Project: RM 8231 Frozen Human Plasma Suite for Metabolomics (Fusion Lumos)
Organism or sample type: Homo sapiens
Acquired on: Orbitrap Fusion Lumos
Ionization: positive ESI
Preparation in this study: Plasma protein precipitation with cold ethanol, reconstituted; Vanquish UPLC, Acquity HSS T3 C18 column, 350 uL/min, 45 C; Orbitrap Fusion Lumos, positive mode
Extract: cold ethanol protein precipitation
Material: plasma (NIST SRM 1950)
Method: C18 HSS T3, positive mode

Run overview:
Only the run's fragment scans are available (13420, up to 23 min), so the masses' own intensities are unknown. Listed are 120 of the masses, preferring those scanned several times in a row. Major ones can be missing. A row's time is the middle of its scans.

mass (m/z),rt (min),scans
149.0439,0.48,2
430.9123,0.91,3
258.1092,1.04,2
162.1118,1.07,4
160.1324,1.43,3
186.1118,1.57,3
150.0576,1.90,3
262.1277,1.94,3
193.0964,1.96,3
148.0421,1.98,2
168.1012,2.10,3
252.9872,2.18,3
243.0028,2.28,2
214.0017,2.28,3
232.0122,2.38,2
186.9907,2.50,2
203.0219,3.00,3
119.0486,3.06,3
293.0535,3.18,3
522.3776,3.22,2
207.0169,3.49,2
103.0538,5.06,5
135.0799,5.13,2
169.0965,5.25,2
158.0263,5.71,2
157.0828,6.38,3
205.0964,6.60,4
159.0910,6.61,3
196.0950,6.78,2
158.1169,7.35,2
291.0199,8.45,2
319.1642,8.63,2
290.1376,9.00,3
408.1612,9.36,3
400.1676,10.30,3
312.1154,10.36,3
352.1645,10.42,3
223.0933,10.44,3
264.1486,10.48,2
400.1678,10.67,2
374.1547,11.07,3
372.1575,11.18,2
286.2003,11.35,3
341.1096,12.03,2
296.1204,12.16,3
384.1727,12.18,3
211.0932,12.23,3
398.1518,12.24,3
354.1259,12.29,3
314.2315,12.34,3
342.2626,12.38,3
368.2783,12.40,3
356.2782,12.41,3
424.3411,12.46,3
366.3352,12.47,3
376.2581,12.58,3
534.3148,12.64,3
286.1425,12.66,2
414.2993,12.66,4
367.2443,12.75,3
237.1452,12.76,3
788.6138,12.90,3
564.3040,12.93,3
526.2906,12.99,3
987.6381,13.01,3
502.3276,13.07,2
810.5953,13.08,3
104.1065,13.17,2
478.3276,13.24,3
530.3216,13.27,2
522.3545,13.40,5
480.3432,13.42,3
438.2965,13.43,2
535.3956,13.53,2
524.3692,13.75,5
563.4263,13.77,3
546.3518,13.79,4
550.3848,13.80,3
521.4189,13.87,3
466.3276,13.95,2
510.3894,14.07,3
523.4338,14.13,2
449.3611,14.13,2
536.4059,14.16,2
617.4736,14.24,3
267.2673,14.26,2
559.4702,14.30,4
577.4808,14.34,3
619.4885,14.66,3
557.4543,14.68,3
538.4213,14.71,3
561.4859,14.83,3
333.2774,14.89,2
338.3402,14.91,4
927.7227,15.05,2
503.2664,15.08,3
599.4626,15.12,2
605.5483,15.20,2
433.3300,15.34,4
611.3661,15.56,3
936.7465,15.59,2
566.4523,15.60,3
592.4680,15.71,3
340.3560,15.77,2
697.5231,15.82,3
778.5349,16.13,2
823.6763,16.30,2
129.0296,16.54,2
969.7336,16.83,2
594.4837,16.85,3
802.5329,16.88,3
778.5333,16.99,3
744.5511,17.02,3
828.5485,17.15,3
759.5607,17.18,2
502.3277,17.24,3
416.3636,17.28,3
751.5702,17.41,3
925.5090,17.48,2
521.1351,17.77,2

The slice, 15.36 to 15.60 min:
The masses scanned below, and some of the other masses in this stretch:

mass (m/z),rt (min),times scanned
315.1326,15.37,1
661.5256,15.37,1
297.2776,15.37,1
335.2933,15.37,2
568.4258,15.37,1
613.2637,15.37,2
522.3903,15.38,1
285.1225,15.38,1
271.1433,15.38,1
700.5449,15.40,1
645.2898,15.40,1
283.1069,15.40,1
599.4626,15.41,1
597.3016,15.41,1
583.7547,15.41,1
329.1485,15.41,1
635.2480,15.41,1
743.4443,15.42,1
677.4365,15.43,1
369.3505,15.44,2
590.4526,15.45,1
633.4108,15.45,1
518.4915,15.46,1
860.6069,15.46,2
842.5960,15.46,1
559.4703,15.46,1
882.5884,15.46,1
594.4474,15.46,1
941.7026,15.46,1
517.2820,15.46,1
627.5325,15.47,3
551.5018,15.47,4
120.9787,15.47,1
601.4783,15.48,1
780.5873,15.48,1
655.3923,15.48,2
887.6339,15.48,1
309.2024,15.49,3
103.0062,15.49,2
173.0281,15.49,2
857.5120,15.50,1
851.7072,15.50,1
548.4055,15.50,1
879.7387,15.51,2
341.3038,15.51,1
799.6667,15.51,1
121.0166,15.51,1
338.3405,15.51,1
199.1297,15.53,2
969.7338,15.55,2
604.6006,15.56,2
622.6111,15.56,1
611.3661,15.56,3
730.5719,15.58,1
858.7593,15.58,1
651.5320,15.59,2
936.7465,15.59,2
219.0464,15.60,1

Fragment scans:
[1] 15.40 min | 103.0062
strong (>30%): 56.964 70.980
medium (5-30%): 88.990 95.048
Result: Reads as calcium adduct ion (CaC2H7O2+). (p = 0.87)

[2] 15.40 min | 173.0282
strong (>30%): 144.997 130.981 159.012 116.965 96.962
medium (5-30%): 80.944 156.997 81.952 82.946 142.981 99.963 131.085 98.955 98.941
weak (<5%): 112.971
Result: Likely inorganic or metal-containing ion. This scan alone may not settle the call. (p = 0.78)

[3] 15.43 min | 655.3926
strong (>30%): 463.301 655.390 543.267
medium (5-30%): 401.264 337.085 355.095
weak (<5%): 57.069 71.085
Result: Likely formula C33H61O9P ([M+Na]+, ion C33H61NaO9P+). Another ion of the same compound would help confirm this. (p = 0.80).
Annotated peaks: m/z 655.390 precursor; m/z 543.267 C25H45NaO9P+; m/z 71.085 C5H11+; m/z 57.069 C4H9+

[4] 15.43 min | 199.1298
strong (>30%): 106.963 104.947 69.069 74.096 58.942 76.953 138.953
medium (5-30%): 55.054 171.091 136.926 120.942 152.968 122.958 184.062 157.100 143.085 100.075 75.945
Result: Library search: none. No confident formula. Low-mass fragments fit 74.096 C4H12N+.

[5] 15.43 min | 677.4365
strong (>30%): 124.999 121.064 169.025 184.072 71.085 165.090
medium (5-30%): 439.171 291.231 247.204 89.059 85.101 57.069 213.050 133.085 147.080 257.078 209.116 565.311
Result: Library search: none. Ranked ion formulas (unconfirmed): C35H66O10P+ 0.46. Low-mass fragments fit 165.090 C10H13O2+, 133.085 C6H13O3+, 121.064 C8H9O+, 89.059 C4H9O2+, 85.101 C6H13+, 71.085 C5H11+, 57.069 C4H9+. Possible markers: 89.059 (polyethylene glycol unit).

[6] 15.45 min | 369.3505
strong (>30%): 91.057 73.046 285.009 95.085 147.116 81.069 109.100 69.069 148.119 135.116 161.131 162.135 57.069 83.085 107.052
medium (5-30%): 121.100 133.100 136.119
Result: The ion is C27H45+. This scan alone may not settle the call. (p = 0.97).
Chance of each structure: Cholesterol, CC(C)CCCC(C)C1CCC2C3CC=C4CC(O)CCC4(C)C3CCC12C as [M+H-H2O]+ (0.06); Cholesta-3,5-diene, CC(C)CCCC(C)C1CCC2C3CC=C4C=CCCC4(C)C3CCC12C as [M+H]+ (0.04); Cholestan-3-One, CC(C)CCCC(C)C1CCC2C3CCC4CC(=O)CCC4(C)C3CCC12C as [M+H-H2O]+ (0.04); not listed (0.86)
Annotated peaks: m/z 161.131 C12H17+; m/z 147.116 C11H15+; m/z 135.116 C10H15+; m/z 133.100 C10H13+; m/z 121.100 C9H13+; m/z 109.100 C8H13+; m/z 95.085 C7H11+; m/z 83.085 C6H11+; m/z 81.069 C6H9+; m/z 69.069 C5H9+; m/z 57.069 C4H9+

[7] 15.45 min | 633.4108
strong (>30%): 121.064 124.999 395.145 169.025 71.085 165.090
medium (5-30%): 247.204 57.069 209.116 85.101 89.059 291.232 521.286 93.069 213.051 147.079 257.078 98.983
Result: Comes out with scan 3, and the two masses fit one molecule, C33H61O9P, as [M+Na]+ there and [M+H]+ here. So this ion is probably C33H62O9P+.
Annotated peaks: m/z 521.286 C25H46O9P+; m/z 247.204 C17H27O+; m/z 213.051 C6H14O6P+; m/z 209.116 C12H17O3+; m/z 169.025 C4H10O5P+; m/z 165.090 C10H13O2+; m/z 147.079 C10H11O+; m/z 124.999 C2H6O4P+; m/z 121.064 C8H9O+; m/z 98.983 H4O4P+; m/z 93.069 C7H9+; m/z 85.101 C6H13+; m/z 71.085 C5H11+; m/z 57.069 C4H9+

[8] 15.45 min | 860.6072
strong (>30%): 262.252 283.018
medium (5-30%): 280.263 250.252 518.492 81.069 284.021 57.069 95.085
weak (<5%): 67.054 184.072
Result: Tentatively the lipid Hex2Cer 34:2;O2 (C46H85NO13, [M+H]+). (p = 0.72).
Annotated peaks: m/z 262.252 C18H32N+; m/z 250.252 C17H32N+; m/z 95.085 C7H11+; m/z 81.069 C6H9+; m/z 67.054 C5H7+; m/z 57.069 C4H9+

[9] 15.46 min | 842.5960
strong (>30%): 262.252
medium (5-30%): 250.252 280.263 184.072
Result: Tentatively the lipid Hex2Cer 34:2;O2 (C46H85NO13, [M+H-H2O]+). (p = 0.67).
Annotated peaks: m/z 262.252 C18H32N+; m/z 250.252 C17H32N+

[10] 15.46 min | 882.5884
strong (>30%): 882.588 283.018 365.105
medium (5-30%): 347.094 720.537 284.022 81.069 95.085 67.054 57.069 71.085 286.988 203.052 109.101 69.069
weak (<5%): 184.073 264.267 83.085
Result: Elutes with scan 8, and the two masses fit one molecule, C46H85NO13, as [M+H]+ there and [M+Na]+ here. So this ion is probably C46H85NNaO13+.
Annotated peaks: m/z 882.588 precursor; m/z 720.537 C42H74NO8+; m/z 365.105 C14H21O11+; m/z 347.094 C12H20NaO10+; m/z 286.988 C9H5NO10+•; m/z 264.267 C18H34N+; m/z 203.052 C6H12NaO6+; m/z 109.101 C8H13+; m/z 95.085 C7H11+; m/z 83.085 C6H11+; m/z 81.069 C6H9+; m/z 71.085 C5H11+; m/z 69.069 C5H9+; m/z 67.054 C5H7+; m/z 57.069 C4H9+

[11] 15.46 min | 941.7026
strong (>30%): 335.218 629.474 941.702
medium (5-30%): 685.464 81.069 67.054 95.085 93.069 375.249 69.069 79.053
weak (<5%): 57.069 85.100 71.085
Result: Ion formula probably C55H98NaO10+.
Annotated peaks: m/z 941.702 precursor; m/z 629.474 C39H65O6+; m/z 335.218 C18H32NaO4+; m/z 95.085 C7H11+; m/z 93.069 C7H9+; m/z 85.100 C6H13+; m/z 81.069 C6H9+; m/z 79.053 C6H7+; m/z 71.085 C5H11+; m/z 69.069 C5H9+; m/z 67.054 C5H7+; m/z 57.069 C4H9+

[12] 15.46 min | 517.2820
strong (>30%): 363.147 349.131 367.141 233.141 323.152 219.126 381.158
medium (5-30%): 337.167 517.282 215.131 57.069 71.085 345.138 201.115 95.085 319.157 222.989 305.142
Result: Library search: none. Ranked ion formulas (unconfirmed): C27H41N4O4S+ 0.19. Low-mass fragments fit 95.085 C7H11+, 71.085 C5H11+, 57.069 C4H9+.

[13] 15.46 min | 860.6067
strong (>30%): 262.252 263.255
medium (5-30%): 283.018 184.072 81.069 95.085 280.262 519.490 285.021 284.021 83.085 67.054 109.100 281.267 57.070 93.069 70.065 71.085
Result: Probably Hex2Cer 34:2;O2, C46H85NO13, as [M+H]+. (p = 0.74).
Annotated peaks: m/z 280.262 C18H34NO+; m/z 262.252 C18H32N+; m/z 109.100 C8H13+; m/z 95.085 C7H11+; m/z 93.069 C7H9+; m/z 83.085 C6H11+; m/z 81.069 C6H9+; m/z 71.085 C5H11+; m/z 70.065 C4H8N+; m/z 67.054 C5H7+; m/z 57.070 C4H9+

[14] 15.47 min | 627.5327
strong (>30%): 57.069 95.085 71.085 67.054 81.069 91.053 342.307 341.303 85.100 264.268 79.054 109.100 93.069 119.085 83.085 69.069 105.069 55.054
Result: Ion formula probably C41H71O4+. (p = 0.51).
Annotated peaks: m/z 341.303 C21H41O3+; m/z 119.085 C9H11+; m/z 109.100 C8H13+; m/z 105.069 C8H9+; m/z 95.085 C7H11+; m/z 93.069 C7H9+; m/z 91.053 C7H7+; m/z 85.100 C6H13+; m/z 83.085 C6H11+; m/z 81.069 C6H9+; m/z 79.054 C6H7+; m/z 71.085 C5H11+; m/z 69.069 C5H9+; m/z 67.054 C5H7+; m/z 57.069 C4H9+; m/z 55.054 C4H7+

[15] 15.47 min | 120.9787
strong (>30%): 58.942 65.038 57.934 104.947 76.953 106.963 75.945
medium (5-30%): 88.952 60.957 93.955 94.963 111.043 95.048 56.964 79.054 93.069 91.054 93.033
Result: Likely inorganic or metal-containing ion. (p = 0.80)

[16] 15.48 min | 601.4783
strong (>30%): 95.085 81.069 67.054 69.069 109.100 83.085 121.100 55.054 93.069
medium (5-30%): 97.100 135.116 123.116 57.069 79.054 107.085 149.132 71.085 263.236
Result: Ion formula probably C36H66NaO5+.
Annotated peaks: m/z 263.236 C18H31O+; m/z 149.132 C11H17+; m/z 135.116 C10H15+; m/z 123.116 C9H15+; m/z 121.100 C9H13+; m/z 109.100 C8H13+; m/z 107.085 C8H11+; m/z 97.100 C7H13+; m/z 95.085 C7H11+; m/z 93.069 C7H9+; m/z 83.085 C6H11+; m/z 81.069 C6H9+; m/z 79.054 C6H7+; m/z 71.085 C5H11+; m/z 69.069 C5H9+; m/z 67.054 C5H7+; m/z 57.069 C4H9+; m/z 55.054 C4H7+

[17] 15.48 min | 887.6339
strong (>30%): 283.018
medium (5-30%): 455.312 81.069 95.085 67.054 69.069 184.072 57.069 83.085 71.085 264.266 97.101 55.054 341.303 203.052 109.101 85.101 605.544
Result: The ion is C54H88NaO8+. Another ion of the same compound would help confirm this. (p = 0.97).
Annotated peaks: m/z 455.312 C29H43O4+; m/z 341.303 C21H41O3+; m/z 203.052 C6H12NaO6+; m/z 109.101 C8H13+; m/z 97.101 C7H13+; m/z 95.085 C7H11+; m/z 85.101 C6H13+; m/z 83.085 C6H11+; m/z 81.069 C6H9+; m/z 71.085 C5H11+; m/z 69.069 C5H9+; m/z 67.054 C5H7+; m/z 57.069 C4H9+; m/z 55.054 C4H7+

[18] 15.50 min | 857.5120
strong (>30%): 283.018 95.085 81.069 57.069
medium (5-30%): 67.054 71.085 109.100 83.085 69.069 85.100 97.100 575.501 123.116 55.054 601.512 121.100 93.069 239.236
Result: Ion formula probably C43H79NaO13P+. (p = 0.67).
Annotated peaks: m/z 601.512 C37H70NaO4+; m/z 575.501 C37H67O4+; m/z 283.018 C6H13NaO9P+; m/z 239.236 C16H31O+; m/z 123.116 C9H15+; m/z 121.100 C9H13+; m/z 109.100 C8H13+; m/z 97.100 C7H13+; m/z 95.085 C7H11+; m/z 93.069 C7H9+; m/z 85.100 C6H13+; m/z 83.085 C6H11+; m/z 81.069 C6H9+; m/z 71.085 C5H11+; m/z 69.069 C5H9+; m/z 67.054 C5H7+; m/z 57.069 C4H9+; m/z 55.054 C4H7+

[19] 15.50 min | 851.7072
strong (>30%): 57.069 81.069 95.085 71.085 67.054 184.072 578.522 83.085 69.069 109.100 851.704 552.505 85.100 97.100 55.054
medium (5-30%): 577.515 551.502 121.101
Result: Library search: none. No confident formula. Low-mass fragments fit 121.101 C9H13+, 109.100 C8H13+, 97.100 C7H13+, 95.085 C7H11+, 85.100 C6H13+, 83.085 C6H11+, 81.069 C6H9+, 71.085 C5H11+, 69.069 C5H9+, 67.054 C5H7+, 57.069 C4H9+, 55.054 C4H7+.

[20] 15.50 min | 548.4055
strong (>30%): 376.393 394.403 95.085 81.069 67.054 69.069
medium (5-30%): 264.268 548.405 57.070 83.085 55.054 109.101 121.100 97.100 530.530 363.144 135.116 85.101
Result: Ion formula probably C29H59NO6P+. (p = 0.55).
Annotated peaks: m/z 548.405 precursor; m/z 394.403 C26H52NO+; m/z 135.116 C10H15+; m/z 121.100 C9H13+; m/z 109.101 C8H13+; m/z 97.100 C7H13+; m/z 95.085 C7H11+; m/z 85.101 C6H13+; m/z 83.085 C6H11+; m/z 81.069 C6H9+; m/z 69.069 C5H9+; m/z 67.054 C5H7+; m/z 57.070 C4H9+; m/z 55.054 C4H7+

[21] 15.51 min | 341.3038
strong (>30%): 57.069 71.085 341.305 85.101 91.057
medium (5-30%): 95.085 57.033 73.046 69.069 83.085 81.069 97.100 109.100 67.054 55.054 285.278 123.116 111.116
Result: Probably MG 18:0, C21H42O4, as [M+H-H2O]+. (p = 0.83).
Annotated peaks: m/z 341.305 precursor; m/z 123.116 C9H15+; m/z 111.116 C8H15+; m/z 109.100 C8H13+; m/z 97.100 C7H13+; m/z 95.085 C7H11+; m/z 85.101 C6H13+; m/z 83.085 C6H11+; m/z 81.069 C6H9+; m/z 71.085 C5H11+; m/z 69.069 C5H9+; m/z 67.054 C5H7+; m/z 57.069 C4H9+; m/z 57.033 C3H5O+; m/z 55.054 C4H7+

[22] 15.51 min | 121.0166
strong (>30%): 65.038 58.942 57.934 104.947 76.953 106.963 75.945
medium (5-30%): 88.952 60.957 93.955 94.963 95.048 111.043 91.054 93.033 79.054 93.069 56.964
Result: Likely inorganic or metal-containing ion. (p = 0.80)

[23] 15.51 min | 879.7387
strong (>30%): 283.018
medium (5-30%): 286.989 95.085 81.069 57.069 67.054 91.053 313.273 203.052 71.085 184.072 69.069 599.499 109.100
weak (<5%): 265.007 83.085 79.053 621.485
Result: The ion is C55H100NaO6+. This scan alone may not settle the call.

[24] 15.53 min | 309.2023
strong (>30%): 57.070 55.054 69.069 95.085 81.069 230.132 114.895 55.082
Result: Likely formula C16H30O4 ([M+Na]+, ion C16H30NaO4+). This scan alone may not settle the call. (p = 0.90).
Annotated peaks: m/z 95.085 C7H11+; m/z 81.069 C6H9+; m/z 69.069 C5H9+; m/z 57.070 C4H9+; m/z 55.054 C4H7+

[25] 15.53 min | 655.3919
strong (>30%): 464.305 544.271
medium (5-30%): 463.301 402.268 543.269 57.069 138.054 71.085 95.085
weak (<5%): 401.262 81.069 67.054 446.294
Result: Ion formula probably C33H61NaO9P+. Another ion of the same compound would help confirm this.

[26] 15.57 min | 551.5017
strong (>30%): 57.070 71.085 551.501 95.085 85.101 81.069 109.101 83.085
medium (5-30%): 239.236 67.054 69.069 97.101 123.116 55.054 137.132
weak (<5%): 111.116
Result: Ion formula probably C35H67O4+.
Annotated peaks: m/z 551.501 precursor; m/z 239.236 C16H31O+; m/z 137.132 C10H17+; m/z 123.116 C9H15+; m/z 111.116 C8H15+; m/z 109.101 C8H13+; m/z 97.101 C7H13+; m/z 95.085 C7H11+; m/z 85.101 C6H13+; m/z 83.085 C6H11+; m/z 81.069 C6H9+; m/z 71.085 C5H11+; m/z 69.069 C5H9+; m/z 67.054 C5H7+; m/z 57.070 C4H9+; m/z 55.054 C4H7+

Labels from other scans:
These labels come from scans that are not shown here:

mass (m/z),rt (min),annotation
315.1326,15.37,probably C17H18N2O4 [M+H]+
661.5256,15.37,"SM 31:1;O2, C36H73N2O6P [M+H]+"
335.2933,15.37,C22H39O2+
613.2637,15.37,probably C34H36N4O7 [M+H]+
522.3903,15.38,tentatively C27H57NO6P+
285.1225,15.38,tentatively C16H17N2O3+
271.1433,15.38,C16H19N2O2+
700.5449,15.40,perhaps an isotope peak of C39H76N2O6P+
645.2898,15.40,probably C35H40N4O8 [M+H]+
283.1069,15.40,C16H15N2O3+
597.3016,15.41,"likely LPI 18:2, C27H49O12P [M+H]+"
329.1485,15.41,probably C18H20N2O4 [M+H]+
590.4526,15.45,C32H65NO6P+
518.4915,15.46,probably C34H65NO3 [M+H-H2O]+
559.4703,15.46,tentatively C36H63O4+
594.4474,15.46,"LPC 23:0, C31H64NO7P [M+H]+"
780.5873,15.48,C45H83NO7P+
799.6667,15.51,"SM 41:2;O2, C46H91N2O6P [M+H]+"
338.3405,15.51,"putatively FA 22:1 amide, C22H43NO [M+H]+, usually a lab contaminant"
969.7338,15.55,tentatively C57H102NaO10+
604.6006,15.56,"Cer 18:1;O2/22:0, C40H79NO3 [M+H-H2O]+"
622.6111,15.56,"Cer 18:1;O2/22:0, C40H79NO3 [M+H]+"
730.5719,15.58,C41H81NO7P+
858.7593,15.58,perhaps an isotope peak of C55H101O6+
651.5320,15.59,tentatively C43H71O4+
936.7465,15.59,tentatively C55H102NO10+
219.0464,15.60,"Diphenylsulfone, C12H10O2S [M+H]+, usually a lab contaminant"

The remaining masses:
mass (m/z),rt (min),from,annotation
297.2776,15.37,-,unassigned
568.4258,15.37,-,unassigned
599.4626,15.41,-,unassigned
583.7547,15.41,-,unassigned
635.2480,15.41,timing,probably [M+Na]+ of the molecule that gives 613.2637 (C34H36N4O7)
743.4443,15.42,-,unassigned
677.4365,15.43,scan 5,unassigned
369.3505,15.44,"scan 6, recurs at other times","probably C27H45+ (perhaps background, or a peak's tail)"
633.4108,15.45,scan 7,probably C33H61O9P [M+H]+
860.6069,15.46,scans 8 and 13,"likely Hex2Cer 34:2;O2, C46H85NO13 [M+H]+"
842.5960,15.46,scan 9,"tentatively Hex2Cer 34:2;O2, C46H85NO13 [M+H-H2O]+"
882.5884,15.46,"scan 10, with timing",probably [M+Na]+ of the molecule that gives 860.6069 (likely Hex2Cer 34:2;O2)
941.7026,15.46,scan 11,tentatively C55H98NaO10+
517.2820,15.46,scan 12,unassigned
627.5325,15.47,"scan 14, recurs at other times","tentatively C41H71O4+ (perhaps background, or a peak's tail)"
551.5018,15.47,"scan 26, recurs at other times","tentatively C35H67O4+ (perhaps background, or a peak's tail)"
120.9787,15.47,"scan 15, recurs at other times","probably an inorganic or metal-containing ion (perhaps background, or a peak's tail)"
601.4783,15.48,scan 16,tentatively C36H66NaO5+
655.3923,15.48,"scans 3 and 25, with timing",probably [M+Na]+ of the molecule that gives 633.4108 (C33H61O9P)
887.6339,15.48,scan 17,probably C54H88NaO8+
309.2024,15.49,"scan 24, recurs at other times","probably C16H30O4 [M+Na]+ (perhaps background, or a peak's tail)"
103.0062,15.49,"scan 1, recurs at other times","probably a calcium adduct ion (perhaps background, or a peak's tail)"
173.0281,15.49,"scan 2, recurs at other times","probably an inorganic or metal-containing ion (perhaps background, or a peak's tail)"
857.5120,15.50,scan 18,tentatively C43H79NaO13P+
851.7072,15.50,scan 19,unassigned
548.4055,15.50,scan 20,tentatively C29H59NO6P+
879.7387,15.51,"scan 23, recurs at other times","probably C55H100NaO6+ (perhaps background, or a peak's tail)"
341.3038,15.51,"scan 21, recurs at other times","likely MG 18:0, C21H42O4 [M+H-H2O]+ (perhaps background, or a peak's tail)"
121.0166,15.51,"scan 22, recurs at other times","probably an inorganic or metal-containing ion (perhaps background, or a peak's tail)"
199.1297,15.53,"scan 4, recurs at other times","unassigned (perhaps background, or a peak's tail)"
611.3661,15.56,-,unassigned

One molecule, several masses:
- At 15.37 min, 2 masses probably come from one molecule, C34H36N4O7: 613.2637 [M+H]+ and 635.2480 [M+Na]+.
- At 15.45 min, 2 masses probably come from one molecule, C33H61O9P: 633.4108 [M+H]+ and 655.3923 [M+Na]+.
- At 15.46 min, 2 masses probably come from one molecule, likely Hex2Cer 34:2;O2 (C46H85NO13): 860.6069 [M+H]+ and 882.5884 [M+Na]+.